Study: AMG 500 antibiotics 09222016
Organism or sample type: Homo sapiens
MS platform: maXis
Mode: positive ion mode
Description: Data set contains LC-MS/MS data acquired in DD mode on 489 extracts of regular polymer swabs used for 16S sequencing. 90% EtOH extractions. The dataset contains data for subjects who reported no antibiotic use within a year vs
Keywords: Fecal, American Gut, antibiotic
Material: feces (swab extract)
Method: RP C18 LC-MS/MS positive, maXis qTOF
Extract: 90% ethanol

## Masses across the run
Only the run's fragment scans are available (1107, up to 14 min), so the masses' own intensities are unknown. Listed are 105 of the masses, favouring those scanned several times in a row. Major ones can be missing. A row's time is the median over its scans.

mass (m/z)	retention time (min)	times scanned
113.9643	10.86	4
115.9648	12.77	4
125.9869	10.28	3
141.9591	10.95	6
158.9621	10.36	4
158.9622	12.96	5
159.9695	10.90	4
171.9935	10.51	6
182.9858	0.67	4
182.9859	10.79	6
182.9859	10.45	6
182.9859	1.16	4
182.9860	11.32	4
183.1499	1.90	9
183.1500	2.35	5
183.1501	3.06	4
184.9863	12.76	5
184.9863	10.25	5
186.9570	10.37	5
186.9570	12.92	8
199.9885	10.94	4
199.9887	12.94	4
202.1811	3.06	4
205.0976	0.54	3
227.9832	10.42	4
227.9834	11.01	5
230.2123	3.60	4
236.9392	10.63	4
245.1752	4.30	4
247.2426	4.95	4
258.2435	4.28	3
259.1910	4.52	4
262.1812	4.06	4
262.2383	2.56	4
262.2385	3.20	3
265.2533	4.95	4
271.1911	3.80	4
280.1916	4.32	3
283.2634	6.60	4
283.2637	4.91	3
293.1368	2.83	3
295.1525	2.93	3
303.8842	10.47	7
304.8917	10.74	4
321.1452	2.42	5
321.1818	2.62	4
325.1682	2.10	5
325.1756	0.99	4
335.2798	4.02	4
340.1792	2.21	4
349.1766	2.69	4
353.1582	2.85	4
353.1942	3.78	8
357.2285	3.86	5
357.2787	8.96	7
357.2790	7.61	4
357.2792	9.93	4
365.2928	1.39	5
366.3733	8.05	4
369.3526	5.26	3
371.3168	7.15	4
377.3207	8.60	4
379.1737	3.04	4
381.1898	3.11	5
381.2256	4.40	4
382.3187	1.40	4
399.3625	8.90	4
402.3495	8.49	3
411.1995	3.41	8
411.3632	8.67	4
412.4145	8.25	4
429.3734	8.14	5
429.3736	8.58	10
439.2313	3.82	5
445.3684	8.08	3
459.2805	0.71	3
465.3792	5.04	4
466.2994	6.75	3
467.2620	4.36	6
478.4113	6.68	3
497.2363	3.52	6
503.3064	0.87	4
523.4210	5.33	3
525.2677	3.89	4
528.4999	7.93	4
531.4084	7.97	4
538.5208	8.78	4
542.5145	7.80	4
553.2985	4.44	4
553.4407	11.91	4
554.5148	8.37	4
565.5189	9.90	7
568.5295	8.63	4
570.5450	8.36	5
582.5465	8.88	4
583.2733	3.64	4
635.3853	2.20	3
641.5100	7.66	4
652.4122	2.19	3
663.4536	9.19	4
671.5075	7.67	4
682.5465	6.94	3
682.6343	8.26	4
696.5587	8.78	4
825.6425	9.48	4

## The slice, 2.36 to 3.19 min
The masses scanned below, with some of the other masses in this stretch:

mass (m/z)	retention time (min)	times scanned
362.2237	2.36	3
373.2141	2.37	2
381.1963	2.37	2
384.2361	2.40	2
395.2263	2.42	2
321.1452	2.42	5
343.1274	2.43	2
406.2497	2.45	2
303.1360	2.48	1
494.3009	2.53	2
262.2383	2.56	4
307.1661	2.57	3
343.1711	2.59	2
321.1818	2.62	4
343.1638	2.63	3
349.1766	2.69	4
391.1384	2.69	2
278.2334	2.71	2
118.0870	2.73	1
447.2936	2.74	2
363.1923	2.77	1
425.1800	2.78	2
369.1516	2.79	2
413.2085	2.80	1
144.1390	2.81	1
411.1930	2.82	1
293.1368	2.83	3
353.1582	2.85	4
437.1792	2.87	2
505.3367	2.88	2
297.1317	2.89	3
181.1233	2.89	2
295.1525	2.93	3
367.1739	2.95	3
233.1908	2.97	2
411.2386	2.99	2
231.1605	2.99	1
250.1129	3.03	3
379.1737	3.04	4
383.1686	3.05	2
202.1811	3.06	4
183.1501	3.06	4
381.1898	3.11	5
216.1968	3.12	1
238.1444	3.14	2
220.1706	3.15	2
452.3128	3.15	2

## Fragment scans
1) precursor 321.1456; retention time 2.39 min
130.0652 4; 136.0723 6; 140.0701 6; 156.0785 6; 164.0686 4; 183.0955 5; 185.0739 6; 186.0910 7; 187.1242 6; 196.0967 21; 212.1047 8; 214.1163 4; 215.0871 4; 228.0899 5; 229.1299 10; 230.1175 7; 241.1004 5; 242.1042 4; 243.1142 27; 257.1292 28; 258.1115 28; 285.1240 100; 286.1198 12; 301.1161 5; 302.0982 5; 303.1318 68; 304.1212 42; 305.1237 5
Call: Tentative composition C16H21N2O5+.
Peak formulas, by exact mass:
304.1212: C16H18NO5+ (NH3 lost)
285.1240: C16H17N2O3+ (2 H2O lost)
257.1292: C15H17N2O2+ (CH2O2 + H2O lost)
243.1142: C14H15N2O2+ (C2H6O3 lost)
242.1042: C11H16NO5+ (C5H5N lost)
230.1175: C14H16NO2+ (C2H5NO3 lost)
196.0967: C10H14NO3+
187.1242: C12H15N2+
186.0910: C12H12NO+
130.0652: C9H8N+

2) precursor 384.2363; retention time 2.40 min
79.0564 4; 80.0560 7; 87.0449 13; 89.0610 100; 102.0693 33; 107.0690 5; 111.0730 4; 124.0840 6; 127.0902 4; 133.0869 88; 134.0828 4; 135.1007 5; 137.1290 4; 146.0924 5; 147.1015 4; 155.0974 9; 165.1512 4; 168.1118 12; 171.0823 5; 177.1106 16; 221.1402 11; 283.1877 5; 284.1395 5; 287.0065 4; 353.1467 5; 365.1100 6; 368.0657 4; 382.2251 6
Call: Fragments with one fitting formula: 146.0924 C5H12N3O2+, 133.0869 C6H13O3+, 89.0610 C4H9O2+, 87.0449 C4H7O2+.

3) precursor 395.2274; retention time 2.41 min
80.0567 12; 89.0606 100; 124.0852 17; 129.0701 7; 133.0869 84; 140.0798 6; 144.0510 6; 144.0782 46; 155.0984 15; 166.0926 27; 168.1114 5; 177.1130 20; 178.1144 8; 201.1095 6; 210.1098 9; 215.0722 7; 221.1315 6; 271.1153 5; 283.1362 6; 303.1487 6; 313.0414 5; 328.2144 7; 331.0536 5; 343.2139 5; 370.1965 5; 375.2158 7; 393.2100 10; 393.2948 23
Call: Tentative composition C18H35O9+. This scan alone may not settle the call.
Peak formulas, by exact mass:
215.0722: C13H11O3+
177.1130: C8H17O4+
133.0869: C6H13O3+
129.0701: C10H9+
89.0606: C4H9O2+

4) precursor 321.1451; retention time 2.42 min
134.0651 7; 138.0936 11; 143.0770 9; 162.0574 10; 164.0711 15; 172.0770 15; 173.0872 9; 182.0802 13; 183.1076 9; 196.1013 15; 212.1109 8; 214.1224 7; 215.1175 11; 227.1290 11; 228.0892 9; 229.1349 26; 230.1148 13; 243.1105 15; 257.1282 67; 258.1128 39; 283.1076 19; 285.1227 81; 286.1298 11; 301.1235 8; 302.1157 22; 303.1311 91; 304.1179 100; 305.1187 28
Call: Tentative composition C16H21N2O5+.
Peak formulas, by exact mass:
304.1179: C16H18NO5+ (NH3 lost)
258.1128: C15H16NO3+ (CH5NO2 lost)
257.1282: C15H17N2O2+ (CH2O2 + H2O lost)
243.1105: C11H17NO5+•
229.1349: C14H17N2O+ (C2H4O4 lost)
227.1290: C12H19O4+ (C4H2N2O lost)
215.1175: C13H15N2O+
214.1224: C14H16NO+
196.1013: C13H12N2+•
172.0770: C11H10NO+
164.0711: C9H10NO2+

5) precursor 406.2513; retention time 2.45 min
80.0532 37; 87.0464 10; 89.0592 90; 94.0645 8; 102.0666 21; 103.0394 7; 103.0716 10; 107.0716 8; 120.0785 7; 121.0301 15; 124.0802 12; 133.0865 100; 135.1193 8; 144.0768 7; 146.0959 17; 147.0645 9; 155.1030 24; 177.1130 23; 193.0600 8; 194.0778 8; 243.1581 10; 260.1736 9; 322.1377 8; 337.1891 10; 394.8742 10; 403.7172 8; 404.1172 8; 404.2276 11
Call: Fragments with one fitting formula: 144.0768 C5H10N3O2+, 107.0716 C4H11O3+, 103.0394 C4H7O3+, 89.0592 C4H9O2+.

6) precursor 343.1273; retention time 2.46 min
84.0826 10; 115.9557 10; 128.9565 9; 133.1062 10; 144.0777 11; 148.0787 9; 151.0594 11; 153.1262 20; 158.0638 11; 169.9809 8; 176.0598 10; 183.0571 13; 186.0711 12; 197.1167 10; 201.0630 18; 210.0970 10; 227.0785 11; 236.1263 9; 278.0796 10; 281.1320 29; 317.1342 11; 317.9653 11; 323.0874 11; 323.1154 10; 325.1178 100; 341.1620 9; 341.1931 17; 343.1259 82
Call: Tentative composition C16H20N2NaO5+. This ion alone may not settle the call.

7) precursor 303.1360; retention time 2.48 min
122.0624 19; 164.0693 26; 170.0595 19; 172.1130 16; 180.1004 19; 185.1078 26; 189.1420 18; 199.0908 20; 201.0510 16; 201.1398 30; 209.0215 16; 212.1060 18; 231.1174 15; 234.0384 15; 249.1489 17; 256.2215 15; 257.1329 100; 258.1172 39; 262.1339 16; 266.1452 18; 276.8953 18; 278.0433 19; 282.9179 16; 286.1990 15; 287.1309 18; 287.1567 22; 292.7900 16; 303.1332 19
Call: Fragments with one fitting formula: 172.1130 C12H14N+.

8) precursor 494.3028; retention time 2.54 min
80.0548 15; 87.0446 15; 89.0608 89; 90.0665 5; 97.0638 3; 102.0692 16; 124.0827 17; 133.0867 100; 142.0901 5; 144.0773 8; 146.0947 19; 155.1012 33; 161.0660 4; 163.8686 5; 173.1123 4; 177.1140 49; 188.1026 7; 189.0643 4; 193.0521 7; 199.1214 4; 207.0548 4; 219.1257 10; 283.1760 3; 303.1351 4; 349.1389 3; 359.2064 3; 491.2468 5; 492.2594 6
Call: Fragments with one fitting formula: 133.0867 C6H13O3+, 89.0608 C4H9O2+, 87.0446 C4H7O2+.

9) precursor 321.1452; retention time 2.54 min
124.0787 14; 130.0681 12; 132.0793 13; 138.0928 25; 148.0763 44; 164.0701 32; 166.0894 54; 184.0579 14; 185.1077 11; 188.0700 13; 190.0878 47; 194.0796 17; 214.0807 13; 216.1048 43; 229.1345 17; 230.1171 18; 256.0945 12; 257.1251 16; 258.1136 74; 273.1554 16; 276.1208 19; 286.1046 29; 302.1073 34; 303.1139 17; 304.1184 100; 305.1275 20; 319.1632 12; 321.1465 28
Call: Composition C16H21N2O5+; not identified further.

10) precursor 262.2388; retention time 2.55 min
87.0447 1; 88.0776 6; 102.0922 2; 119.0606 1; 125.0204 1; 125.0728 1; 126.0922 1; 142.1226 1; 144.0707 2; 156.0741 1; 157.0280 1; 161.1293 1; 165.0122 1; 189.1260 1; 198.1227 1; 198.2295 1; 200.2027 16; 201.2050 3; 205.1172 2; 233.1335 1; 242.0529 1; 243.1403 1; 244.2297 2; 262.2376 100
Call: Tentative composition C14H32NO3+.
Peak formulas, by exact mass:
262.2376: C14H32NO3+ precursor
244.2297: C14H30NO2+ (H2O lost)
200.2027: C12H26NO+ (C2H6O2 lost)
142.1226: C8H16NO+
102.0922: C5H12NO+
87.0447: C4H7O2+

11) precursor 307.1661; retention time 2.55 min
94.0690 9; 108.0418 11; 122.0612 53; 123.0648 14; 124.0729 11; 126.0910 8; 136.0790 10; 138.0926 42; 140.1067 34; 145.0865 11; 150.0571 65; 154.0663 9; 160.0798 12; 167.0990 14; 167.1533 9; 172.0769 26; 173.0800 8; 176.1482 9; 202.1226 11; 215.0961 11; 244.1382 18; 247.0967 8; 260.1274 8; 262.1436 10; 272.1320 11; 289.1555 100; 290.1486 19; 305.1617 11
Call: Likely formula C16H22N2O4 ([M+H]+, ion C16H23N2O4+).
Peak formulas, by exact mass:
289.1555: C16H21N2O3+ (H2O lost)
262.1436: C15H20NO3+ (CH3NO lost)
247.0967: C14H15O4+ (C2H8N2 lost)
215.0961: C13H13NO2+•
202.1226: C13H16NO+
172.0769: C11H10NO+
154.0663: C11H8N+
145.0865: C7H13O3+
140.1067: C8H14NO+
138.0926: C8H12NO+
126.0910: C7H12NO+
122.0612: C7H8NO+
Ranked candidates for C16H22N2O4 [M+H]+:
0.14 COc1cc(CC(=O)NC2CC(O)C23CCOCC3)ccn1
0.86 other

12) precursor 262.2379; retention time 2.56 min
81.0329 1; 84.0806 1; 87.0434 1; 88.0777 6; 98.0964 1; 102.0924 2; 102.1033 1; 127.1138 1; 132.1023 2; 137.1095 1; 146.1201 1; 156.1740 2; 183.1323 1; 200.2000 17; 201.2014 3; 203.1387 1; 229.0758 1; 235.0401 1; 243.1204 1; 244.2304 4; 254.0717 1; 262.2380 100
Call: Tentative composition C14H32NO3+. This scan alone may not settle the call.

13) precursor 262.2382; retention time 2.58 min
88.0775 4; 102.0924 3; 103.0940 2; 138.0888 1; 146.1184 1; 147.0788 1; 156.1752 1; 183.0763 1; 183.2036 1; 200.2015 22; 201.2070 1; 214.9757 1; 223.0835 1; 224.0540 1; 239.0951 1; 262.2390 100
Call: Likely 2-[2-(2-hydroxyethoxy)ethyl-octylamino]ethanol, CCCCCCCCN(CCO)CCOCCO (C14H31NO3, [M+H]+). This scan alone may not settle the call.
Peak formulas, by exact mass:
262.2390: C14H32NO3+ precursor
200.2015: C12H26NO+ (piece *CCN(CCO)CCCCCCCC)
156.1752: C10H22N+
146.1184: C7H16NO2+
102.0924: C5H12NO+
Ranked candidates for C14H31NO3 [M+H]+:
0.70 2-[2-(2-hydroxyethoxy)ethyl-octylamino]ethanol, CCCCCCCCN(CCO)CCOCCO
0.30 other

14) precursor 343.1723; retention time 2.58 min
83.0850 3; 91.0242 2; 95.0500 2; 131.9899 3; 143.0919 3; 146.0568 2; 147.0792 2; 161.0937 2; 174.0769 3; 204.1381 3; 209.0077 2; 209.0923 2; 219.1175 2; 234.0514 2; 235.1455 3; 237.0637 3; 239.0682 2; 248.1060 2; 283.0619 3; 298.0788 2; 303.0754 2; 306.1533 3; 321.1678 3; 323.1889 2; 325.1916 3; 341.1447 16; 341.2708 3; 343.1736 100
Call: Tentative composition C15H28NaO7+. This ion alone may not settle the call.

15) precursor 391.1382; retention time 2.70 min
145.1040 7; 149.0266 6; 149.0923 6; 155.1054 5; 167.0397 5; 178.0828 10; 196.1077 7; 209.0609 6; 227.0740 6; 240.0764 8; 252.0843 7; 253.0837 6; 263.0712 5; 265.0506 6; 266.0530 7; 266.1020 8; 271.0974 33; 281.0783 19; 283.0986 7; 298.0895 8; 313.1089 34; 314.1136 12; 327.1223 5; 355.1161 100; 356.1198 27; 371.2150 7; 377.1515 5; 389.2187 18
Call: Composition C20H23O8+; not identified further. This scan alone may not settle the call.

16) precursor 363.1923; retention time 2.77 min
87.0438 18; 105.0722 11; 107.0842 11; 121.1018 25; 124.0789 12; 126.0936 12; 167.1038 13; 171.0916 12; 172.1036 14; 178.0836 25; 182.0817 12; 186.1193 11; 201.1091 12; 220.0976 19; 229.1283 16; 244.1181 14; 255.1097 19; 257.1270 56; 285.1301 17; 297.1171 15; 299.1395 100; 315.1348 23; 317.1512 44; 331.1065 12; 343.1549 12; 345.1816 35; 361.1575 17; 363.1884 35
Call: Likely formula C19H26N2O5 ([M+H]+, ion C19H27N2O5+).
Peak formulas, by exact mass:
345.1816: C19H25N2O4+ (H2O lost)
317.1512: C17H21N2O4+ (C2H6O lost)
315.1348: C17H19N2O4+
299.1395: C17H19N2O3+
257.1270: C12H19NO5+•
255.1097: C12H17NO5+•
244.1181: C11H18NO5+
220.0976: C12H14NO3+
182.0817: C9H12NO3+
171.0916: C11H11N2+
167.1038: C5H15N2O4+
121.1018: C9H13+
87.0438: C4H7O2+
Ranked candidates for C19H26N2O5 [M+H]+:
0.38 CCOCCN1C(=O)COCC1C(O)c1ccc(NC(=O)C2CC2)cc1
0.62 other

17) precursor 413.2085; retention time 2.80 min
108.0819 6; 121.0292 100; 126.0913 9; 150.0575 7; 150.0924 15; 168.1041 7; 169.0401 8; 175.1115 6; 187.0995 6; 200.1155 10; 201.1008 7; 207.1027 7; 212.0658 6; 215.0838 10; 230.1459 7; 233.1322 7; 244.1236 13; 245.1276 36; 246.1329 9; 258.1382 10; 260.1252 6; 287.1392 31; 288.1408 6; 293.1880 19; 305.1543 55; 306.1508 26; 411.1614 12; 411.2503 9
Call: Fragments with one fitting formula: 150.0924 C9H12NO+, 108.0819 C7H10N+.

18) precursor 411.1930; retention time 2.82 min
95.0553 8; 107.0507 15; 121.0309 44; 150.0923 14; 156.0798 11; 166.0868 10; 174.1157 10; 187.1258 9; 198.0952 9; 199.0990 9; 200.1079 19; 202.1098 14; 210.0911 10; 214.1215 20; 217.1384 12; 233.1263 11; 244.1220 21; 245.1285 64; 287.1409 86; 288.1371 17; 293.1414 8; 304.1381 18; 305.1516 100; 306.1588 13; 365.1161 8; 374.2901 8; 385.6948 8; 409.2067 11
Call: Fragments with one fitting formula: 150.0923 C9H12NO+.

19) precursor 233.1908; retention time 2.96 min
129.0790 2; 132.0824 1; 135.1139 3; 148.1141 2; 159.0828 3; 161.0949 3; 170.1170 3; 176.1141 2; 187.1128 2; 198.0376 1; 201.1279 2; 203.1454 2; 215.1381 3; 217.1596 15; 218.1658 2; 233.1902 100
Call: Tentative composition C16H25O+. This spectrum alone may not be enough to confirm it.

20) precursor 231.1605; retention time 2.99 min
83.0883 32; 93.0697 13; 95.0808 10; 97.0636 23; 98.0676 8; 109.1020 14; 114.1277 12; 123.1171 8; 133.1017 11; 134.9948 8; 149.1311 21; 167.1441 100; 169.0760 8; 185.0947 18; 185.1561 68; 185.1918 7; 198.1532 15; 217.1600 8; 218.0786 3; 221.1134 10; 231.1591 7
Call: Composition C12H23O4+; not identified further. This scan alone may not settle the call.

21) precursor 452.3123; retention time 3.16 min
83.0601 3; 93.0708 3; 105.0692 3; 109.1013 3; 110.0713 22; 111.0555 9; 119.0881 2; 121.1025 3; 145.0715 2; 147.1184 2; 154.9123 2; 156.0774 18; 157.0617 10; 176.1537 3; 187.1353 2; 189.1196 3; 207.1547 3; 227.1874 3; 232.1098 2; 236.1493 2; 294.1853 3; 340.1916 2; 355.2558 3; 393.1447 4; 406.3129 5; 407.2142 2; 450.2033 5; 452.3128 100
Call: Likely formula C24H41N3O5 ([M+H]+, ion C24H42N3O5+).
Peak formulas, by exact mass:
452.3128: C24H42N3O5+ precursor
294.1853: C17H26O4+•
236.1493: C10H22NO5+
232.1098: C12H14N3O2+
157.0617: C6H9N2O3+
156.0774: C6H10N3O2+
147.1184: C11H15+
121.1025: C9H13+
111.0555: C5H7N2O+
110.0713: C5H8N3+
109.1013: C8H13+
93.0708: C7H9+
83.0601: C4H7N2+
Ranked candidates for C24H41N3O5 [M+H]+:
0.11 O=C(O)CCCCCCCCCCCCCCCCC(=O)NC(Cc1cnc[nH]1)C(=O)O (in silico)
0.89 other

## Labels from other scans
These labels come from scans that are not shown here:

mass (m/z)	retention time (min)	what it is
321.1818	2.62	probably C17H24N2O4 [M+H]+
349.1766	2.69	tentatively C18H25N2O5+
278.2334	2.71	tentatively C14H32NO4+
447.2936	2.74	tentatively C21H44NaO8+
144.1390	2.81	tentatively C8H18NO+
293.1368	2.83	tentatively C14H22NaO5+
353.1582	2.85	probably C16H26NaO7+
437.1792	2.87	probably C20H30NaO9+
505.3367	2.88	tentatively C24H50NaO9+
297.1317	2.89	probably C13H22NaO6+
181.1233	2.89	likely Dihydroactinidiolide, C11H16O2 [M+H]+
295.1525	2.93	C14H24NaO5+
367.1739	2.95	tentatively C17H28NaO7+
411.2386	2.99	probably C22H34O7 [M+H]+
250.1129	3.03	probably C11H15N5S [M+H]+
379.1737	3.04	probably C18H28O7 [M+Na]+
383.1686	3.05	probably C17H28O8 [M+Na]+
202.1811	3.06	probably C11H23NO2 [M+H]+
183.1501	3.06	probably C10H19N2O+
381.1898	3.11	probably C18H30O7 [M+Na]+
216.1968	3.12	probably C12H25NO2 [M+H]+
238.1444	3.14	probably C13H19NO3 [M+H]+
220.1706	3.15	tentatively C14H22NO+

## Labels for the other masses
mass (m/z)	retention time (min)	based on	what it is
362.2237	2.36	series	likely an ethoxylated polymer, in a series with steps of C2H4O
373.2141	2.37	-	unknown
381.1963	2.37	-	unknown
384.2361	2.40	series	likely an ethoxylated polymer, in a series with steps of C2H4O
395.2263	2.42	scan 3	tentatively C18H35O9+
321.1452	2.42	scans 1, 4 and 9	tentatively C16H21N2O5+
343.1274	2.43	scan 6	tentatively C16H20N2NaO5+
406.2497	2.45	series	likely an ethoxylated polymer, in a series with steps of C2H4O
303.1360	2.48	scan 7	unknown
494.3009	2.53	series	likely an ethoxylated polymer, in a series with steps of C2H4O
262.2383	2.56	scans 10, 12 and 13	likely 2-[2-(2-hydroxyethoxy)ethyl-octylamino]ethanol, C14H31NO3 [M+H]+, usually a lab contaminant
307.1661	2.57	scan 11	probably C16H22N2O4 [M+H]+
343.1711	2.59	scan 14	tentatively C15H28NaO7+
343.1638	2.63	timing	probably [M+Na]+ of the molecule that gives 321.1818 (C17H24N2O4)
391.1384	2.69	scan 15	probably C20H23O8+
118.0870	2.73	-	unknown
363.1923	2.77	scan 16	probably C19H26N2O5 [M+H]+
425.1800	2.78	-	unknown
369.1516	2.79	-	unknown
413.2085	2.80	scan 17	unknown
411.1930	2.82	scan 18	unknown
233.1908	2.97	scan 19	tentatively C16H25O+
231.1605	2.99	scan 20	probably C12H23O4+
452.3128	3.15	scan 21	probably C24H41N3O5 [M+H]+

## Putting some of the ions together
- At 2.62 min, 2 masses probably come from one molecule, C17H24N2O4: 321.1818 [M+H]+ and 343.1638 [M+Na]+.